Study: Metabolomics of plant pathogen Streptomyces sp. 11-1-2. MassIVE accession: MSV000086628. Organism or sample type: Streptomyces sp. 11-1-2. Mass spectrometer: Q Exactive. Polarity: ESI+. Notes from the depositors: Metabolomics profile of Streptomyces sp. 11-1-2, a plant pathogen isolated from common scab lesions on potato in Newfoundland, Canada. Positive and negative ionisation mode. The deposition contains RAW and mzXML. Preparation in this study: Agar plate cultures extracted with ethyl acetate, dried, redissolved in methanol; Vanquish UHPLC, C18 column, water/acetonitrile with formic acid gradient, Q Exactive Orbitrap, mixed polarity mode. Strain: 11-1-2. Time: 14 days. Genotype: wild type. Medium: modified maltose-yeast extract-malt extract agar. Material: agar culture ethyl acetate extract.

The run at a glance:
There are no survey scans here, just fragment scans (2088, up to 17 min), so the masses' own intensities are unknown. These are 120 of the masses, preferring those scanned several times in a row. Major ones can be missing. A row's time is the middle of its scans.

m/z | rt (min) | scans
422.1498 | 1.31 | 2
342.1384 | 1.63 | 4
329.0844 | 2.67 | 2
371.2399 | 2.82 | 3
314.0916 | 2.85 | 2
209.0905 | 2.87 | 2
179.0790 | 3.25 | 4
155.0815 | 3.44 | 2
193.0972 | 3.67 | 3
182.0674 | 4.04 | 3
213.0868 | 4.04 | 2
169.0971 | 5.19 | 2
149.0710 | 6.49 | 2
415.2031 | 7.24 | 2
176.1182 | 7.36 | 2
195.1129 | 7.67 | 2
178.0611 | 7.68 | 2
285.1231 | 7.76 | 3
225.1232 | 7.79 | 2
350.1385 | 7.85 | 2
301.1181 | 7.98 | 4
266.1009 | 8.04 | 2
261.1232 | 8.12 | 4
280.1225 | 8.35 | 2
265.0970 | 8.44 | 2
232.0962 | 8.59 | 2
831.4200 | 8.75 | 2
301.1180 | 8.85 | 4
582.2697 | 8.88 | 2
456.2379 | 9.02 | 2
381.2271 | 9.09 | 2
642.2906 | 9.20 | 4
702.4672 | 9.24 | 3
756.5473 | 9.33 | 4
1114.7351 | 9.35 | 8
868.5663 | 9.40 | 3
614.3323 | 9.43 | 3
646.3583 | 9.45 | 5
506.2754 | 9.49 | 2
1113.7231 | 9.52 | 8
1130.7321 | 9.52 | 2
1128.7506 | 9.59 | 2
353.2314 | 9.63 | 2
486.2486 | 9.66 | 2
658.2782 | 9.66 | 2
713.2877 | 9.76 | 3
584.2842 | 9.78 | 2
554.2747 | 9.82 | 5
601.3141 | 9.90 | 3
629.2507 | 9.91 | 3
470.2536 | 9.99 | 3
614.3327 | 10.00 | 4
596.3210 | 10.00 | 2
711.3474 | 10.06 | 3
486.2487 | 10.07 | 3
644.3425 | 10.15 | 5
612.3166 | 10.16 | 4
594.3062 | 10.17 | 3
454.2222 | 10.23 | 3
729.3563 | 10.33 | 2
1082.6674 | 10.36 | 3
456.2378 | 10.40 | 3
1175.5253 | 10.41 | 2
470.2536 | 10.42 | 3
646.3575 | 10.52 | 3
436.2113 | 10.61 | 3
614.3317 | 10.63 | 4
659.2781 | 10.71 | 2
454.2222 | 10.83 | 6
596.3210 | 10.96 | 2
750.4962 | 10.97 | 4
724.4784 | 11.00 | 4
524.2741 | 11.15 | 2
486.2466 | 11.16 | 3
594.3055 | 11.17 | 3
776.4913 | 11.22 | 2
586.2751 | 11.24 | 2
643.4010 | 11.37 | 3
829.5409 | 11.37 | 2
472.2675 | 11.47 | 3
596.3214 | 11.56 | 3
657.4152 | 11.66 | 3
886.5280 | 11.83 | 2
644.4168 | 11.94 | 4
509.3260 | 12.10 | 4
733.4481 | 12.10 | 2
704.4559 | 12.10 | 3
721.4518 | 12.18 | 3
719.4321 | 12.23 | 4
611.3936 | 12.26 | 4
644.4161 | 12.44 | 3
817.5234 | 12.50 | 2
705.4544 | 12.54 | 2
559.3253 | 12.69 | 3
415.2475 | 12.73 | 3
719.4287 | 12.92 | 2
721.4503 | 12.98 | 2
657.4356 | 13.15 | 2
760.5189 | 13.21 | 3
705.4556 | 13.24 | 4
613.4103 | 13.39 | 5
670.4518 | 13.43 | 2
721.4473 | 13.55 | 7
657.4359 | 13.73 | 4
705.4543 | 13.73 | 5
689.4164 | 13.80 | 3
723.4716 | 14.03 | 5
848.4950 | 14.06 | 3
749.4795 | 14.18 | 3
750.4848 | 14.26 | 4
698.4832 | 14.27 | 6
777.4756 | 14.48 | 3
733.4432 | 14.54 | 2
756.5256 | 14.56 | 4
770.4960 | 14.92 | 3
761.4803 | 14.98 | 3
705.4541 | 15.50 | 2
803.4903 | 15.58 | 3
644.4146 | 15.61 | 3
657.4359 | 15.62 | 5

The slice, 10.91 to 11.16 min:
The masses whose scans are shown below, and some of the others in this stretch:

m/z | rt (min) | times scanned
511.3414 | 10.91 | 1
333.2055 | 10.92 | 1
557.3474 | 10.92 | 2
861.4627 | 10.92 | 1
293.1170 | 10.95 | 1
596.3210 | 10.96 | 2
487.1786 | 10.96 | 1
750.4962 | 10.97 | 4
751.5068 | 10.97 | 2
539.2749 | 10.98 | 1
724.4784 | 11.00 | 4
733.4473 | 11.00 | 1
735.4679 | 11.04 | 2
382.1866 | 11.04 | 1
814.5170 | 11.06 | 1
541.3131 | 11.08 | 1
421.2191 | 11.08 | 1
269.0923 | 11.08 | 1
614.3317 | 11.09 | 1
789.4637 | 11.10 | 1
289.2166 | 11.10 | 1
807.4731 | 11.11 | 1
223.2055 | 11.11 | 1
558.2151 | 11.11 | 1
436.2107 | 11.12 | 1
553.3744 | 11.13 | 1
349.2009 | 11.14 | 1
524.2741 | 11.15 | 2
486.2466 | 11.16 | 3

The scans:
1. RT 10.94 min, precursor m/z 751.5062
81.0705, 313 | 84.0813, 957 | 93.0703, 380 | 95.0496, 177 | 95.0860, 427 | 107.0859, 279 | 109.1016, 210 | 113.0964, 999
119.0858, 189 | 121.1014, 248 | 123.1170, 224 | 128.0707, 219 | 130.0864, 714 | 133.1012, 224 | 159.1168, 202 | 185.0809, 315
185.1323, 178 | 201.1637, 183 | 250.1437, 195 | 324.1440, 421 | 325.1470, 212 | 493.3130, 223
Low-mass fragments fit 159.1168 C12H15+, 133.1012 C10H13+, 130.0864 C6H12NO2+, 128.0707 C6H10NO2+, 123.1170 C9H15+, 121.1014 C9H13+, 119.0858 C9H11+, 113.0964 C7H13O+, 109.1016 C8H13+, 107.0859 C8H11+, 95.0860 C7H11+, 95.0496 C6H7O+, 93.0703 C7H9+, 84.0813 C5H10N+, 81.0705 C6H9+. Often a marker: 84.0813 (lysine or pipecolate immonium); isomers are possible.

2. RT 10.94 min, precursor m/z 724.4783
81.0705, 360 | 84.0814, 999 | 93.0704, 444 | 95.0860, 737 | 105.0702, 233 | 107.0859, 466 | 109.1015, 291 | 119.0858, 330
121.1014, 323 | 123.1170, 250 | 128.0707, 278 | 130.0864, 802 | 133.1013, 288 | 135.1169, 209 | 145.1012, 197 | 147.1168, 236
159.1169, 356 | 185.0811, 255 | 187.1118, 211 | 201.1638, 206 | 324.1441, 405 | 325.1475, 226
Candidate ion formulas, none certain: C43H66NO8+ 0.69. Top candidate: [M+H]+ of C43H65NO8. Under C43H66NO8+: assigned ions: 324.1441 C16H22NO6+, 201.1638 C15H21+, 187.1118 C13H15O+, 185.0811 C9H13O4+, 159.1169 C12H15+, 147.1168 C11H15+, 145.1012 C11H13+, 135.1169 C10H15+, 133.1013 C10H13+, 130.0864 C6H12NO2+, 128.0707 C6H10NO2+, 123.1170 C9H15+, 121.1014 C9H13+, 119.0858 C9H11+, 109.1015 C8H13+, 107.0859 C8H11+, 105.0702 C8H9+, 95.0860 C7H11+, 93.0704 C7H9+, 84.0814 C5H10N+, 81.0705 C6H9+.

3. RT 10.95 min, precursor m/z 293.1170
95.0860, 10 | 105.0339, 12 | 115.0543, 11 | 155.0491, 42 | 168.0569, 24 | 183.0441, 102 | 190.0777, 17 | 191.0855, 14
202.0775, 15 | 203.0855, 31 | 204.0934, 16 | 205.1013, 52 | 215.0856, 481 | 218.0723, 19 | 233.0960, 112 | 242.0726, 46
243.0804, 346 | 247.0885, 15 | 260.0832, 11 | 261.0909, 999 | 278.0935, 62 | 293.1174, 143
Composition C19H17O3+; not identified further. (p = 1.00). Likely class: Benzene and substituted derivatives.
Assigned peaks: 155.0491 C11H7O+; 183.0441 C12H7O2+; 205.1013 C16H13+ (loss of C3H4O3); 215.0856 C17H11+ (loss of C2H6O3); 233.0960 C17H13O+ (loss of C2H4O2); 243.0804 C18H11O+; 261.0909 C18H13O2+ (loss of CH4O); 293.1174 C19H17O3+ (precursor)

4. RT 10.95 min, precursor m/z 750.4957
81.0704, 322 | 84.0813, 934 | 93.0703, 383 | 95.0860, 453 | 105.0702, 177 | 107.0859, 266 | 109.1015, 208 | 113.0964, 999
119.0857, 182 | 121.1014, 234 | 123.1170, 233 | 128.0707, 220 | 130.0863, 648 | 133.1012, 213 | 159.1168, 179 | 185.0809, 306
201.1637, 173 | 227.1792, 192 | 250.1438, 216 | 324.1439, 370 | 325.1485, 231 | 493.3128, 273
Low-mass fragments fit 159.1168 C12H15+, 133.1012 C10H13+, 130.0863 C6H12NO2+, 128.0707 C6H10NO2+, 123.1170 C9H15+, 121.1014 C9H13+, 119.0857 C9H11+, 113.0964 C7H13O+, 109.1015 C8H13+, 107.0859 C8H11+, 105.0702 C8H9+, 95.0860 C7H11+, 93.0703 C7H9+, 84.0813 C5H10N+, 81.0704 C6H9+. Often a marker: 84.0813 (lysine or pipecolate immonium); isomers are possible. Candidate ion formulas, none certain: C45H68NO8+ 0.08.

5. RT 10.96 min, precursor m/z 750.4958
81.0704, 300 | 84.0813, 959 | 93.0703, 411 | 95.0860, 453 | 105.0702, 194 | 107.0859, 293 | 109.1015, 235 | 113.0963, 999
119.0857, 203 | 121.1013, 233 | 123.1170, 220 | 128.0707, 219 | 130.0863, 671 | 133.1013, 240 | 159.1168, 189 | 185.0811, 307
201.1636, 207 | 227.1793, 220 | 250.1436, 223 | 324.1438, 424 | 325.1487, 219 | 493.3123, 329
Low-mass fragments fit 159.1168 C12H15+, 133.1013 C10H13+, 130.0863 C6H12NO2+, 128.0707 C6H10NO2+, 123.1170 C9H15+, 121.1013 C9H13+, 119.0857 C9H11+, 113.0963 C7H13O+, 109.1015 C8H13+, 107.0859 C8H11+, 105.0702 C8H9+, 95.0860 C7H11+, 93.0703 C7H9+, 84.0813 C5H10N+, 81.0704 C6H9+. Often a marker: 84.0813 (lysine or pipecolate immonium); isomers are possible.

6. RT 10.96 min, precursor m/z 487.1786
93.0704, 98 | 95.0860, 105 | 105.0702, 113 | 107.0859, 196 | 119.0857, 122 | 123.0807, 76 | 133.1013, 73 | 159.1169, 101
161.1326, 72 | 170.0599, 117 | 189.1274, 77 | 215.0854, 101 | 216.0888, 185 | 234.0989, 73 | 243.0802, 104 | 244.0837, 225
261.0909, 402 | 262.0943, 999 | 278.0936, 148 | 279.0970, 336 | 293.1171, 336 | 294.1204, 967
Low-mass fragments fit 161.1326 C12H17+, 159.1169 C12H15+, 133.1013 C10H13+, 123.0807 C8H11O+, 119.0857 C9H11+, 107.0859 C8H11+, 105.0702 C8H9+, 95.0860 C7H11+, 93.0704 C7H9+.

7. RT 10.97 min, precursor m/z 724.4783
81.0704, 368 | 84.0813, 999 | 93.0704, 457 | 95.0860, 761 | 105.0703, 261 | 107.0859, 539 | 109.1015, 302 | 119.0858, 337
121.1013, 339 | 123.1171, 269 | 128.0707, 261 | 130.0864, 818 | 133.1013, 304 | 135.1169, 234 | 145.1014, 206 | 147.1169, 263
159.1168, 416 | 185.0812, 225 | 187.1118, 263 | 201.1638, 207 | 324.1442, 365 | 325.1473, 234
Candidate ion formulas, none certain: C43H66NO8+ 0.69. Top candidate: [M+H]+ of C43H65NO8. Under C43H66NO8+: peaks explained: 324.1442 C16H22NO6+, 201.1638 C15H21+, 187.1118 C13H15O+, 185.0812 C9H13O4+, 159.1168 C12H15+, 147.1169 C11H15+, 145.1014 C11H13+, 135.1169 C10H15+, 133.1013 C10H13+, 130.0864 C6H12NO2+, 128.0707 C6H10NO2+, 123.1171 C9H15+, 121.1013 C9H13+, 119.0858 C9H11+, 109.1015 C8H13+, 107.0859 C8H11+, 105.0703 C8H9+, 95.0860 C7H11+, 93.0704 C7H9+, 84.0813 C5H10N+, 81.0704 C6H9+.

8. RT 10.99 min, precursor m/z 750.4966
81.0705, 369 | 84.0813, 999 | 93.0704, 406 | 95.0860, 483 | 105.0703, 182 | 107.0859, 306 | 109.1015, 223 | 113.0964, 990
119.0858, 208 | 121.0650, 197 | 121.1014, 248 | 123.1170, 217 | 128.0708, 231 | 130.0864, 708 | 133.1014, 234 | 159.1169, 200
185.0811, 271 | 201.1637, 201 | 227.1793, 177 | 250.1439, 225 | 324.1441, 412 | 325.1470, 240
Low-mass fragments fit 159.1169 C12H15+, 133.1014 C10H13+, 130.0864 C6H12NO2+, 128.0708 C6H10NO2+, 123.1170 C9H15+, 121.1014 C9H13+, 121.0650 C8H9O+, 119.0858 C9H11+, 113.0964 C7H13O+, 109.1015 C8H13+, 107.0859 C8H11+, 105.0703 C8H9+, 95.0860 C7H11+, 93.0704 C7H9+, 84.0813 C5H10N+, 81.0705 C6H9+. Often a marker: 84.0813 (lysine or pipecolate immonium); isomers are possible. Candidate ion formulas, none certain: C42H72NO8S+ 0.09.

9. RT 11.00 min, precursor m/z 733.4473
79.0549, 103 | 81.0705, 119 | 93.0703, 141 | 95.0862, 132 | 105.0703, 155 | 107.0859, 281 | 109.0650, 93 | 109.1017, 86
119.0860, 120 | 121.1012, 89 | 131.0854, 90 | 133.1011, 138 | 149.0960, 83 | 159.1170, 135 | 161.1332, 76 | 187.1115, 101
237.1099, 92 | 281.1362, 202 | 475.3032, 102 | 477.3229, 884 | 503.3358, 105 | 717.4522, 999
C39H66NaO11+; most likely C39H66O11 as [M+Na]+. No structure assigned. (p = 0.90).
Assigned peaks: 79.0549 C6H7+; 81.0705 C6H9+; 93.0703 C7H9+; 95.0862 C7H11+; 105.0703 C8H9+; 107.0859 C8H11+; 109.0650 C7H9O+; 109.1017 C8H13+; 119.0860 C9H11+; 121.1012 C9H13+; 131.0854 C10H11+; 133.1011 C10H13+; 149.0960 C10H13O+; 159.1170 C12H15+; 161.1332 C12H17+; 187.1115 C13H15O+; 237.1099 C11H18NaO4+; 281.1362 C13H22NaO5+; 475.3032 C26H44NaO6+; 477.3229 C28H45O6+; 503.3358 C28H48NaO6+

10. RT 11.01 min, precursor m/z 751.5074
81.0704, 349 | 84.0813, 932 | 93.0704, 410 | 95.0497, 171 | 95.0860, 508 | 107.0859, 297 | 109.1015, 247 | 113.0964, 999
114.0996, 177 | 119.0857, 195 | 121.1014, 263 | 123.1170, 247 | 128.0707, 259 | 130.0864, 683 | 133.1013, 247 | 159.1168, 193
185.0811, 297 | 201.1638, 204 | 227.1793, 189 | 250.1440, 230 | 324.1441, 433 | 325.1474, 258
Low-mass fragments fit 159.1168 C12H15+, 133.1013 C10H13+, 130.0864 C6H12NO2+, 128.0707 C6H10NO2+, 123.1170 C9H15+, 121.1014 C9H13+, 119.0857 C9H11+, 113.0964 C7H13O+, 109.1015 C8H13+, 107.0859 C8H11+, 95.0860 C7H11+, 95.0497 C6H7O+, 93.0704 C7H9+, 84.0813 C5H10N+, 81.0704 C6H9+. Often a marker: 84.0813 (lysine or pipecolate immonium); isomers are possible.

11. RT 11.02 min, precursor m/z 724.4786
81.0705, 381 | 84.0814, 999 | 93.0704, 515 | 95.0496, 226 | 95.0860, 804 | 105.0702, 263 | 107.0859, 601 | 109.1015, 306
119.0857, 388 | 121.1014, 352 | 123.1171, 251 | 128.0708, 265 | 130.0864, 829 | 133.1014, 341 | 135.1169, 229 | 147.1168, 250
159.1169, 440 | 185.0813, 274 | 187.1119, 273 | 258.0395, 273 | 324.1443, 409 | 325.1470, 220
Candidate ion formulas, none certain: C43H66NO8+ 0.67. Top candidate: [M+H]+ of C43H65NO8. Under C43H66NO8+: assigned ions: 324.1443 C16H22NO6+, 258.0395 C13H8NO5+, 187.1119 C13H15O+, 185.0813 C9H13O4+, 159.1169 C12H15+, 147.1168 C11H15+, 135.1169 C10H15+, 133.1014 C10H13+, 130.0864 C6H12NO2+, 128.0708 C6H10NO2+, 123.1171 C9H15+, 121.1014 C9H13+, 119.0857 C9H11+, 109.1015 C8H13+, 107.0859 C8H11+, 105.0702 C8H9+, 95.0860 C7H11+, 95.0496 C6H7O+, 93.0704 C7H9+, 84.0814 C5H10N+, 81.0705 C6H9+.

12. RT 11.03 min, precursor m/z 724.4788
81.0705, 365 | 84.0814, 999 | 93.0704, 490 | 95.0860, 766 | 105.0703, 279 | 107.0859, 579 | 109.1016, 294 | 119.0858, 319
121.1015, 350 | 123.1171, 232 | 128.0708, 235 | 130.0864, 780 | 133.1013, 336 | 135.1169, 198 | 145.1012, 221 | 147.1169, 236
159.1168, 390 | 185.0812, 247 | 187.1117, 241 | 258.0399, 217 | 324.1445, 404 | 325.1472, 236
Candidate ion formulas, none certain: C43H66NO8+ 0.61. Top candidate: [M+H]+ of C43H65NO8. Under C43H66NO8+: peaks explained: 324.1445 C16H22NO6+, 258.0399 C13H8NO5+, 187.1117 C13H15O+, 185.0812 C9H13O4+, 159.1168 C12H15+, 147.1169 C11H15+, 145.1012 C11H13+, 135.1169 C10H15+, 133.1013 C10H13+, 130.0864 C6H12NO2+, 128.0708 C6H10NO2+, 123.1171 C9H15+, 121.1015 C9H13+, 119.0858 C9H11+, 109.1016 C8H13+, 107.0859 C8H11+, 105.0703 C8H9+, 95.0860 C7H11+, 93.0704 C7H9+, 84.0814 C5H10N+, 81.0705 C6H9+.

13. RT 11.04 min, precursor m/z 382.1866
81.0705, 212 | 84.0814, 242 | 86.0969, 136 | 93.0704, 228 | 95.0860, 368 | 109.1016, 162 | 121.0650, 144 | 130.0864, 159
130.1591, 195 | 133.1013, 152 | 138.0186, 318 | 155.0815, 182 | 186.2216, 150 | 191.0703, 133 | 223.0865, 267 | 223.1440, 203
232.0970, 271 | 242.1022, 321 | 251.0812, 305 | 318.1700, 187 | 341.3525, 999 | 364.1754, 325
C19H28NO7+; most likely C19H27NO7 as [M+H]+. No structure assigned. A better scan would help confirm this. (p = 0.86).
Assigned peaks: 81.0705 C6H9+; 84.0814 C5H10N+; 86.0969 C5H12N+; 93.0704 C7H9+; 95.0860 C7H11+; 109.1016 C8H13+; 121.0650 C8H9O+; 130.0864 C6H12NO2+; 130.1591 C8H20N+; 133.1013 C10H13+; 138.0186 C6H4NO3+; 191.0703 C11H11O3+; 232.0970 C13H14NO3+; 242.1022 C11H16NO5+; 318.1700 C18H24NO4+ (loss of CH2O2 + H2O); 364.1754 C19H26NO6+ (loss of H2O)

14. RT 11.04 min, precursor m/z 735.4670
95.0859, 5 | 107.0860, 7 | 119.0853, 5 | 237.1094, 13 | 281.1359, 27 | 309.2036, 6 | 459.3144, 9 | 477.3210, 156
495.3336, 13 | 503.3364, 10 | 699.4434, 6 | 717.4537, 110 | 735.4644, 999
C39H68NaO11+; most likely C39H68O11 as [M+Na]+. No structure assigned. (p = 0.92).
Assigned peaks: 107.0860 C8H11+; 237.1094 C11H18NaO4+; 281.1359 C13H22NaO5+; 495.3336 C28H47O7+; 735.4644 C39H68NaO11+ (precursor)

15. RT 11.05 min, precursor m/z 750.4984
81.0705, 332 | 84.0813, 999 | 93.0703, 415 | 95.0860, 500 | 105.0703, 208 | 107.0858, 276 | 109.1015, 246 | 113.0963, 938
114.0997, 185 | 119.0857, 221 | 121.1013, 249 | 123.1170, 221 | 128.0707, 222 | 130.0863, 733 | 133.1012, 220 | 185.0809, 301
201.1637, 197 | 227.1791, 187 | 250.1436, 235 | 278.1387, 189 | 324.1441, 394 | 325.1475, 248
Low-mass fragments fit 133.1012 C10H13+, 130.0863 C6H12NO2+, 128.0707 C6H10NO2+, 123.1170 C9H15+, 121.1013 C9H13+, 119.0857 C9H11+, 113.0963 C7H13O+, 109.1015 C8H13+, 107.0858 C8H11+, 105.0703 C8H9+, 95.0860 C7H11+, 93.0703 C7H9+, 84.0813 C5H10N+, 81.0705 C6H9+. Often a marker: 84.0813 (lysine or pipecolate immonium); isomers are possible. Candidate ion formulas, none certain: C38H72NO13+ 0.32.

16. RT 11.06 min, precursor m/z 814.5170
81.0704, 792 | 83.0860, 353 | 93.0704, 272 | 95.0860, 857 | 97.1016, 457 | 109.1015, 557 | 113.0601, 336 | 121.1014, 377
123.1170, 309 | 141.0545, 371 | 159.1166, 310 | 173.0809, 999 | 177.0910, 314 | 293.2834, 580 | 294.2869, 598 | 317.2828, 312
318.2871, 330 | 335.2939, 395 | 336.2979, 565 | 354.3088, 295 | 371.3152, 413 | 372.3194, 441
Low-mass fragments fit 159.1166 C12H15+, 141.0545 C7H9O3+, 123.1170 C9H15+, 121.1014 C9H13+, 113.0601 C6H9O2+, 109.1015 C8H13+, 97.1016 C7H13+, 95.0860 C7H11+, 93.0704 C7H9+, 83.0860 C6H11+, 81.0704 C6H9+.

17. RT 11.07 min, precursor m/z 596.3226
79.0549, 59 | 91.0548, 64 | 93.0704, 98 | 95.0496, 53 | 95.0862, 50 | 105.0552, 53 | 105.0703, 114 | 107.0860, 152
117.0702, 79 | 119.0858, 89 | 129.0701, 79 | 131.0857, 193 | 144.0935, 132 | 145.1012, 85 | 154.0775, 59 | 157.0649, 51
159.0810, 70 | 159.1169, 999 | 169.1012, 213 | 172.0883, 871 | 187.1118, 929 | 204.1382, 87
Low-mass fragments fit 169.1012 C13H13+, 159.1169 C12H15+, 145.1012 C11H13+, 131.0857 C10H11+, 129.0701 C10H9+, 119.0858 C9H11+, 117.0702 C9H9+, 107.0860 C8H11+, 105.0703 C8H9+, 105.0552 C4H9O3+, 95.0496 C6H7O+, 93.0704 C7H9+, 91.0548 C7H7+, 79.0549 C6H7+. Candidate ion formulas, none certain: C34H46NO8+ 0.34.

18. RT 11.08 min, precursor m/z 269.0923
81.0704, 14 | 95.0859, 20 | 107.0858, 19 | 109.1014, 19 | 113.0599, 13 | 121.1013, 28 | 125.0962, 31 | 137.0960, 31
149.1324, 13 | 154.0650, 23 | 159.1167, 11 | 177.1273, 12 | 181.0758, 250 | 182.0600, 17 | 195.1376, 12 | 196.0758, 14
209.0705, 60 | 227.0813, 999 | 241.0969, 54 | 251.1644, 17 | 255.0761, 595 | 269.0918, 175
C15H13N2O3+; most likely C15H12N2O3 as [M+H]+. No structure assigned. (p = 0.98). Likely class: Harmala alkaloids.
Possible structures for C15H12N2O3 [M+H]+ (probability): COC(=O)c1cc2c([nH]c3ccccc32)c(C(C)=O)n1 (25%); COC(=O)c1cc2c([nH]c3ccccc32)c(C=CO)n1 (in silico) (5%); COC(=O)c1nc(C=O)c2[nH]c3ccccc3c2c1C (5%); none of these (65%)
Assigned peaks: 181.0758 C12H9N2+ (loss of C3H4O3); 209.0705 C13H9N2O+ (loss of C2H4O2); 227.0813 C13H11N2O2+ (loss of C2H2O); 241.0969 C14H13N2O2+ (loss of CO); 255.0761 C14H11N2O3+ (loss of CH2); 269.0918 C15H13N2O3+ (precursor)

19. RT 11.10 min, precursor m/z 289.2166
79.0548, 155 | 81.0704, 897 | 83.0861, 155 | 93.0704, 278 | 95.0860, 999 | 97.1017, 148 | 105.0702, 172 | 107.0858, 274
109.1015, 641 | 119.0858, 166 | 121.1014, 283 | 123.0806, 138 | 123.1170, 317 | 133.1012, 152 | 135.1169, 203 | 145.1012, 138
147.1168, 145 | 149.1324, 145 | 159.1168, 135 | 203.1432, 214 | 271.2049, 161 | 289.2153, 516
Composition C19H29O2+; not identified further. (p = 1.00).
Assigned peaks: 79.0548 C6H7+; 81.0704 C6H9+; 83.0861 C6H11+; 93.0704 C7H9+; 95.0860 C7H11+; 97.1017 C7H13+; 105.0702 C8H9+; 107.0858 C8H11+; 109.1015 C8H13+; 119.0858 C9H11+; 121.1014 C9H13+; 123.0806 C8H11O+; 123.1170 C9H15+; 133.1012 C10H13+; 135.1169 C10H15+; 145.1012 C11H13+; 147.1168 C11H15+; 149.1324 C11H17+; 159.1168 C12H15+; 203.1432 C14H19O+ (loss of C5H10O); 289.2153 C19H29O2+ (precursor)

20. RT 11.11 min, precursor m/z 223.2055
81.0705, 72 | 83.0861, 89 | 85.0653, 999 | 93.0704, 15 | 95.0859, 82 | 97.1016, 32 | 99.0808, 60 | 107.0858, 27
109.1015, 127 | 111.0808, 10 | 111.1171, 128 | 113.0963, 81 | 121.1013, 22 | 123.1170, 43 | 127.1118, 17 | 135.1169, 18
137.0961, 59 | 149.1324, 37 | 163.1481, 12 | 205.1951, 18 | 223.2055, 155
Composition C15H27O+; not identified further. (p = 1.00).
Assigned peaks: 81.0705 C6H9+; 83.0861 C6H11+; 85.0653 C5H9O+; 95.0859 C7H11+; 99.0808 C6H11O+; 109.1015 C8H13+; 111.1171 C8H15+; 113.0963 C7H13O+; 123.1170 C9H15+; 137.0961 C9H13O+ (loss of C6H14); 223.2055 C15H27O+ (precursor)

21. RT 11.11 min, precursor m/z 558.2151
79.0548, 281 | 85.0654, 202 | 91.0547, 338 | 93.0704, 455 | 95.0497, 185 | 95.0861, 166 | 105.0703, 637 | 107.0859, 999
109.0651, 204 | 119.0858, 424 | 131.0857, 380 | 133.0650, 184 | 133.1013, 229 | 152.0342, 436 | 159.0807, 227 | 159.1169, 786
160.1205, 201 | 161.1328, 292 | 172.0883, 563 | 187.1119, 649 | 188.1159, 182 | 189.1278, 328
Low-mass fragments fit 161.1328 C12H17+, 159.1169 C12H15+, 133.1013 C10H13+, 131.0857 C10H11+, 119.0858 C9H11+, 109.0651 C7H9O+, 107.0859 C8H11+, 105.0703 C8H9+, 95.0861 C7H11+, 95.0497 C6H7O+, 93.0704 C7H9+, 91.0547 C7H7+, 85.0654 C5H9O+, 79.0548 C6H7+. Often a marker: 91.0547 (benzyl or tropylium); isomers are possible. Candidate ion formulas, none certain: C29H36NO8S+ 0.21.

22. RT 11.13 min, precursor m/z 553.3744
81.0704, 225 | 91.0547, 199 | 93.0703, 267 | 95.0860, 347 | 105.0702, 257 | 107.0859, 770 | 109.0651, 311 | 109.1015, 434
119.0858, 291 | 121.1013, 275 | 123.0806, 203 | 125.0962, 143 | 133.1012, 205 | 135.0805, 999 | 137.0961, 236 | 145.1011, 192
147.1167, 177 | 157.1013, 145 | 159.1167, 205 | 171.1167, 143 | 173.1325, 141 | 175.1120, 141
Candidate ion formulas, none certain: C31H53O8+ 0.52. Under C31H53O8+: fragment formulas: 175.1120 C12H15O+, 173.1325 C13H17+, 171.1167 C13H15+, 159.1167 C12H15+, 157.1013 C12H13+, 147.1167 C11H15+, 145.1011 C11H13+, 137.0961 C9H13O+, 135.0805 C9H11O+, 133.1012 C10H13+, 125.0962 C8H13O+, 123.0806 C8H11O+, 121.1013 C9H13+, 119.0858 C9H11+, 109.1015 C8H13+, 109.0651 C7H9O+, 107.0859 C8H11+, 105.0702 C8H9+, 95.0860 C7H11+, 93.0703 C7H9+, 91.0547 C7H7+, 81.0704 C6H9+.

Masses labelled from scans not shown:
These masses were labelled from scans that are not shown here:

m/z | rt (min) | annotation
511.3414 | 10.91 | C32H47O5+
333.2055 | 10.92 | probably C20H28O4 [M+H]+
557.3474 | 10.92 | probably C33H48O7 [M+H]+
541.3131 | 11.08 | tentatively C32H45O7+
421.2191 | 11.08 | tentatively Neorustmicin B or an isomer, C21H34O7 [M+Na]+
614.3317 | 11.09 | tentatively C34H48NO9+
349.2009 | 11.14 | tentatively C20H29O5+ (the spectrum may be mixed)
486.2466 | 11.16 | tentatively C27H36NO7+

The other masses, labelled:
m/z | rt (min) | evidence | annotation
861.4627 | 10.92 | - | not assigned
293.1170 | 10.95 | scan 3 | C19H17O3+
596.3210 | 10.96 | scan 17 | not assigned
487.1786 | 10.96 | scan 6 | not assigned
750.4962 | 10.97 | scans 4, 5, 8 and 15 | not assigned
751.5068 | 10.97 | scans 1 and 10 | not assigned
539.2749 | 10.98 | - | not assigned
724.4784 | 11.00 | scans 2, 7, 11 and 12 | not assigned
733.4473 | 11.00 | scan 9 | probably C39H66O11 [M+Na]+
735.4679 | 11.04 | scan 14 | probably C39H68O11 [M+Na]+
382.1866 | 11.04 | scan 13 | probably C19H27NO7 [M+H]+
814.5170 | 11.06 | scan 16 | not assigned
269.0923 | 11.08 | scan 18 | probably C15H12N2O3 [M+H]+
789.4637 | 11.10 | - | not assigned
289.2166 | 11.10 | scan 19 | C19H29O2+
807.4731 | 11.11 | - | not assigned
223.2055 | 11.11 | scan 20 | C15H27O+
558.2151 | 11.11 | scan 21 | not assigned
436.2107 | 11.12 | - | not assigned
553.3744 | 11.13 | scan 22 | not assigned
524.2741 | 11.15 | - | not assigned